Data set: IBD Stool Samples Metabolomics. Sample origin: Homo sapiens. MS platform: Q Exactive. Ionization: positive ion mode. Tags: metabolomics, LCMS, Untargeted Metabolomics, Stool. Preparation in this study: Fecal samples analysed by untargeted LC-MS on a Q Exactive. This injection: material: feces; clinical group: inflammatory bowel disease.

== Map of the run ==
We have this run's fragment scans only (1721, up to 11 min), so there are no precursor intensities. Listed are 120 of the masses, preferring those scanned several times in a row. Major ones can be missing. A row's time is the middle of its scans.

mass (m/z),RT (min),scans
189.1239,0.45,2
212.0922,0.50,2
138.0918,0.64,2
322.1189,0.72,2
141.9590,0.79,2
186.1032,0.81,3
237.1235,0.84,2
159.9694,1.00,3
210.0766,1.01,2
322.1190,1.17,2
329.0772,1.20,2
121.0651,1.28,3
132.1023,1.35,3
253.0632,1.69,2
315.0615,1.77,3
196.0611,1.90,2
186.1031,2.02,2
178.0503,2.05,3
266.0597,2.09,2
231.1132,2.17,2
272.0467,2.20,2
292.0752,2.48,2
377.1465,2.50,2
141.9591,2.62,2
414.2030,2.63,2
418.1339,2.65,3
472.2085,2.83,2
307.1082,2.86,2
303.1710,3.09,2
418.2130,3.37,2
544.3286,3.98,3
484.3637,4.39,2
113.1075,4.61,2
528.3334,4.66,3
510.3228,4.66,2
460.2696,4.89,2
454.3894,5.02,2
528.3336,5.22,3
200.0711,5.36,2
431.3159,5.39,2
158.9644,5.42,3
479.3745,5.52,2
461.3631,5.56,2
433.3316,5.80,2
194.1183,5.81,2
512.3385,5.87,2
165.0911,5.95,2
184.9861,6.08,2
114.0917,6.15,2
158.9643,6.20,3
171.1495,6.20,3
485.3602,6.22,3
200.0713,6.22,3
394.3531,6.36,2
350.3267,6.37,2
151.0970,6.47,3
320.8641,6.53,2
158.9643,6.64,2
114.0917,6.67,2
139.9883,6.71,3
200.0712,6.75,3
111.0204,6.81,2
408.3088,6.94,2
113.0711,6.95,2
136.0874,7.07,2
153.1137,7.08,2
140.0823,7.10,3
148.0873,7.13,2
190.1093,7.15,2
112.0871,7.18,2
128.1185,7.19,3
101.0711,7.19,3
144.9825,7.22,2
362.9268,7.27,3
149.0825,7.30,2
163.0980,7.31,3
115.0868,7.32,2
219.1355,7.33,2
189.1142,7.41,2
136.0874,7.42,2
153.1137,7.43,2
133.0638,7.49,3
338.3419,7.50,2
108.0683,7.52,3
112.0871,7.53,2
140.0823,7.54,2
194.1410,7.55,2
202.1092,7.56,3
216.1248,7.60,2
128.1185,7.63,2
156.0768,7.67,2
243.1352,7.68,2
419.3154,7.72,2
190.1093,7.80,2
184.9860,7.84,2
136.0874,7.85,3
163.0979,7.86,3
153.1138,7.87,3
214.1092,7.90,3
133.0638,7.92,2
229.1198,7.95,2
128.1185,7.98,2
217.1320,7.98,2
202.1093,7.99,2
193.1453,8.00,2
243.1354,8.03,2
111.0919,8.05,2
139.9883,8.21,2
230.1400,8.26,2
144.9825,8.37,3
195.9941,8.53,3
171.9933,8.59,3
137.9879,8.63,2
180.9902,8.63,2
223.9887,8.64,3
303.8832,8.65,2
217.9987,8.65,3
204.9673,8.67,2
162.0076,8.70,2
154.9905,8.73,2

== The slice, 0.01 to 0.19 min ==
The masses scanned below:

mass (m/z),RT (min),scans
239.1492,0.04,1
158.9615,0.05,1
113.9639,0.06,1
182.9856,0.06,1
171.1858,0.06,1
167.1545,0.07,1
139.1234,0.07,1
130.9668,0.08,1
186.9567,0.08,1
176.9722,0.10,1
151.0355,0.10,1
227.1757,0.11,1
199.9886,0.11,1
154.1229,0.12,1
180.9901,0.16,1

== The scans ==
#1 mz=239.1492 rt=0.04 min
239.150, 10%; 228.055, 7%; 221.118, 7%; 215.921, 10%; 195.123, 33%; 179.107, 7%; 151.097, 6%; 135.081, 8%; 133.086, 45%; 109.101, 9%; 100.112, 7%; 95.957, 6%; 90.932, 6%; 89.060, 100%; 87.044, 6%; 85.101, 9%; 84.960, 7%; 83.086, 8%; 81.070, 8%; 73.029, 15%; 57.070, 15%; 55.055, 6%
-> Tentatively pentaethylene glycol, OCCOCCOCCOCCOCCO (C10H22O6, [M+H]+). (p = 0.70). Class: Organooxygen compounds.
Peak formulas, by exact mass: 239.150 = C10H23O6+ (precursor); 195.123 = C8H19O5+; 151.097 = C6H15O4+; 135.081 = C9H11O+; 133.086 = C6H13O3+; 109.101 = C8H13+; 89.060 = C4H9O2+; 87.044 = C4H7O2+; 85.101 = C6H13+; 83.086 = C6H11+; 81.070 = C6H9+; 73.029 = C3H5O2+; 57.070 = C4H9+; 55.055 = C4H7+
Candidates for C10H22O6 [M+H]+, with the chance of each: pentaethylene glycol, OCCOCCOCCOCCOCCO, p=70%; something else, p=30%

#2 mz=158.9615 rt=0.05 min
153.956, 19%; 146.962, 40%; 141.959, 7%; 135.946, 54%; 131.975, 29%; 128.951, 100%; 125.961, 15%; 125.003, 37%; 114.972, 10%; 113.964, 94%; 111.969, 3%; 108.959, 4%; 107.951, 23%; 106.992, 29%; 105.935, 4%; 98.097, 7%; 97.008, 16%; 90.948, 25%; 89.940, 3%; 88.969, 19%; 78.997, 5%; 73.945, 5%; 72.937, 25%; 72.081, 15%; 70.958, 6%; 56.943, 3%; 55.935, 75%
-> Reads as salt cluster ion. (p = 0.80)

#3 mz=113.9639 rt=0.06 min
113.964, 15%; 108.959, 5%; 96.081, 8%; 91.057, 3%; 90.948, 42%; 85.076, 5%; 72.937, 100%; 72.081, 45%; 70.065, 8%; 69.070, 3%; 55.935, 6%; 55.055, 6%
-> Probably not a sample metabolite as such: iron adduct ion, FeC2H4NO+. A better scan would help confirm this. (p = 0.95)

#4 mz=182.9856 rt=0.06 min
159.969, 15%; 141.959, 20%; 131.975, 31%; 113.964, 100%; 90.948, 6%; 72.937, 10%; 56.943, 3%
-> Reads as inorganic or metal-containing ion. (p = 0.80)

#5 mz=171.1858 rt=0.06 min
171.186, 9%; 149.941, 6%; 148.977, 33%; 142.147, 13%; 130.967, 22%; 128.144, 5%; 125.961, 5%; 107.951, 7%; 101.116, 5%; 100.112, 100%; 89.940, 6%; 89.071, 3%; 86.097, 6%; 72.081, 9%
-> C10H23N2+; most likely C10H22N2 as [M+H]+. No structure assigned. (p = 0.87).
Peak formulas, by exact mass: 171.186 = C10H23N2+ (precursor); 128.144 = C8H18N+; 100.112 = C6H14N+; 86.097 = C5H12N+; 72.081 = C4H10N+
Candidates for C10H22N2 [M+H]+, with the chance of each: N,N,N',N'-tetraethylethene-1,2-diamine, CCN(C=CN(CC)CC)CC, p=17%; something else, p=83%

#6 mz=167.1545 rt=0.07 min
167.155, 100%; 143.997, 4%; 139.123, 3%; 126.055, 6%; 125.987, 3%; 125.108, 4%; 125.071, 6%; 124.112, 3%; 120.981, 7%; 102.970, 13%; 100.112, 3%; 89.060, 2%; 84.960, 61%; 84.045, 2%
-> Ion formula probably C10H19N2+. The call may need more than this one scan.

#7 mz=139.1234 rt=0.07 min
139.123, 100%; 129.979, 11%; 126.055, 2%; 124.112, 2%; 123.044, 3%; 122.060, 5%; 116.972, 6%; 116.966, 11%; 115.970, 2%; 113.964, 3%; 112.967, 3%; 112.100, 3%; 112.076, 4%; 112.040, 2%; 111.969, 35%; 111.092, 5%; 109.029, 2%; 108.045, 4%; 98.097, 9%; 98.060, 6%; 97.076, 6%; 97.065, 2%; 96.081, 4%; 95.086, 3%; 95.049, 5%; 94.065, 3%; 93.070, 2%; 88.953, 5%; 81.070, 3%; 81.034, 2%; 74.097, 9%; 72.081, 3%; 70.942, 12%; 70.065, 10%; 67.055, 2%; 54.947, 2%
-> Ion formula probably C8H15N2+. The call may need more than this one scan.

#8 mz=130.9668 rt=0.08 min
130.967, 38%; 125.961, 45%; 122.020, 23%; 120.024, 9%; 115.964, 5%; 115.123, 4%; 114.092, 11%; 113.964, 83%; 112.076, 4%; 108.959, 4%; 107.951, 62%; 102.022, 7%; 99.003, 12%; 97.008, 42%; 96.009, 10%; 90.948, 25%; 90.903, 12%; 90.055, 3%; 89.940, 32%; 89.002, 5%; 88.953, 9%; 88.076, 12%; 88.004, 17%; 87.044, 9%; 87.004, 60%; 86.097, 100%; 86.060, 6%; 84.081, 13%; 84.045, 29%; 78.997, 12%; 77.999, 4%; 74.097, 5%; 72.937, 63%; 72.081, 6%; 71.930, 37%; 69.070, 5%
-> Probably not a sample metabolite as such: iron adduct ion, FeC2H5NO2+. (p = 0.97)

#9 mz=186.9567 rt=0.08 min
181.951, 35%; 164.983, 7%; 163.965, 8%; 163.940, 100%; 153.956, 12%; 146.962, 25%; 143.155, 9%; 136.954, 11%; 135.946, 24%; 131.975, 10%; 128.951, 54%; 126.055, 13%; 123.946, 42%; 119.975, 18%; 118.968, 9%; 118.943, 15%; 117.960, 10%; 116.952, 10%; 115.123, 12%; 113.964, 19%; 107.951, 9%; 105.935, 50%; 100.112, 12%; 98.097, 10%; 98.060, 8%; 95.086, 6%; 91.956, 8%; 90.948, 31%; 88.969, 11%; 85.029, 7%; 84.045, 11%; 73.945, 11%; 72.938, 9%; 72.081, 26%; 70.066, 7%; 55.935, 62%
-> Reads as inorganic or metal-containing ion. (p = 0.80)

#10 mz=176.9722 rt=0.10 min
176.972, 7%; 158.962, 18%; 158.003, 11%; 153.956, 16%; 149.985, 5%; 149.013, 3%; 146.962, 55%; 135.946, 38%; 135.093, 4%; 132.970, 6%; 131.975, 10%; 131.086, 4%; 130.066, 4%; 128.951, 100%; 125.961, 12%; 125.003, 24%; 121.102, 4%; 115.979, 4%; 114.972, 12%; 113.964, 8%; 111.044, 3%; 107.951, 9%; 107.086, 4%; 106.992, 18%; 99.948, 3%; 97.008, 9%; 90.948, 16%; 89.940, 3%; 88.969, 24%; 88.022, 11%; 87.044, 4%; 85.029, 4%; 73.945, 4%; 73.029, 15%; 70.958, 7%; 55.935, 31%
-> Reads as inorganic or metal-containing ion. (p = 0.80)

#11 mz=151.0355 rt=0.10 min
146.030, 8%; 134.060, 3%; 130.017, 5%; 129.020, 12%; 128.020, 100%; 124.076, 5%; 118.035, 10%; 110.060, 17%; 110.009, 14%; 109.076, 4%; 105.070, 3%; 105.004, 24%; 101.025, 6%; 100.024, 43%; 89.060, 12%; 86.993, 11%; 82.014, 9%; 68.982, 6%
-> Probably not a sample metabolite as such: magnesium adduct ion, MgC5H7N2O2+. (p = 0.79)

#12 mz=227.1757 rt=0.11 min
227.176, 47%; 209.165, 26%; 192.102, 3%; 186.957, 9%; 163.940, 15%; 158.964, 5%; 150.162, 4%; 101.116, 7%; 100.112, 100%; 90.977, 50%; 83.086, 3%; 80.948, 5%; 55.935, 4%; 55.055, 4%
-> Ion formula probably C12H23N2O2+. (p = 0.81).
Peak formulas, by exact mass: 227.176 = C12H23N2O2+ (precursor); 209.165 = C12H21N2O+; 100.112 = C6H14N+; 55.055 = C4H7+
Candidates for C12H22N2O2 [M+H]+, with the chance of each: 1,8-diazacyclotetradecane-2,7-dione, O=C1CCCCC(=O)NCCCCCCN1, p=24%; something else, p=76%

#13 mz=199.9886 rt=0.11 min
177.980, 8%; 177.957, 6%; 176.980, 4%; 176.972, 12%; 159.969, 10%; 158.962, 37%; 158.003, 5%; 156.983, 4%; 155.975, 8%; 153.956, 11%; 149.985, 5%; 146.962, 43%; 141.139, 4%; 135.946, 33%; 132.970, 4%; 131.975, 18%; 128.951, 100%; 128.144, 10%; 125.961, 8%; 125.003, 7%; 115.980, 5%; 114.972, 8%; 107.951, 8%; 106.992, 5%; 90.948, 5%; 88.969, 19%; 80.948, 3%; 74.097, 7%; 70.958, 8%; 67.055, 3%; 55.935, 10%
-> Reads as inorganic or metal-containing ion. (p = 0.80)

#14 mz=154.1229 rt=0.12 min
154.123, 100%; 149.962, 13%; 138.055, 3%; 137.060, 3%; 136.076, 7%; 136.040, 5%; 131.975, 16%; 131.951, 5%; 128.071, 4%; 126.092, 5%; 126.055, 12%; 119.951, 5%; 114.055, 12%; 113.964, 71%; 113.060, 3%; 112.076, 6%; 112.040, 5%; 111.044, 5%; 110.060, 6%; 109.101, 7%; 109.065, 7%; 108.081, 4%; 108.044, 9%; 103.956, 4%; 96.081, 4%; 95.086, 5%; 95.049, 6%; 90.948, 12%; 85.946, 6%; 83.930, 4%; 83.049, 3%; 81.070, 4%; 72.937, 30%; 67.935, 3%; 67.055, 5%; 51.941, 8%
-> Ion formula probably C9H16NO+. A better scan would help confirm this. Some main peaks are unassigned, so the spectrum may be mixed.

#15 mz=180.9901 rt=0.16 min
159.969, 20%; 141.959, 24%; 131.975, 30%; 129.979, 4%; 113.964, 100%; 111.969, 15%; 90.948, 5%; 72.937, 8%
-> Reads as inorganic or metal-containing ion. (p = 0.80)

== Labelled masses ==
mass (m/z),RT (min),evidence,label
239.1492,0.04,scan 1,"tentatively pentaethylene glycol, C10H22O6 [M+H]+, usually a lab contaminant"
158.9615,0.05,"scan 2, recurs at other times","probably a salt cluster ion (perhaps background, or a peak's tail)"
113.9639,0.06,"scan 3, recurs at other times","probably an iron adduct ion (perhaps background, or a peak's tail)"
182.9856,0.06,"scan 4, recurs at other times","probably an inorganic or metal-containing ion (perhaps background, or a peak's tail)"
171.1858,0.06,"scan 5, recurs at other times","probably C10H22N2 [M+H]+ (perhaps background, or a peak's tail)"
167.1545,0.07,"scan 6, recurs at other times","tentatively C10H19N2+ (perhaps background, or a peak's tail)"
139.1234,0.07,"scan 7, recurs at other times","tentatively C8H15N2+ (perhaps background, or a peak's tail)"
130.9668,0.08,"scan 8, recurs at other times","probably an iron adduct ion (perhaps background, or a peak's tail)"
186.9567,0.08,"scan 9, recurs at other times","probably an inorganic or metal-containing ion (perhaps background, or a peak's tail)"
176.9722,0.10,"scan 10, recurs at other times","probably an inorganic or metal-containing ion (perhaps background, or a peak's tail)"
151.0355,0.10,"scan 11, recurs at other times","probably a magnesium adduct ion (perhaps background, or a peak's tail)"
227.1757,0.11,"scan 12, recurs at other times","tentatively C12H23N2O2+ (perhaps background, or a peak's tail)"
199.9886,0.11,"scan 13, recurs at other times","probably an inorganic or metal-containing ion (perhaps background, or a peak's tail)"
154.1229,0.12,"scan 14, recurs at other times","tentatively C9H16NO+ (the spectrum may be mixed) (perhaps background, or a peak's tail)"
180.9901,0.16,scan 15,probably an inorganic or metal-containing ion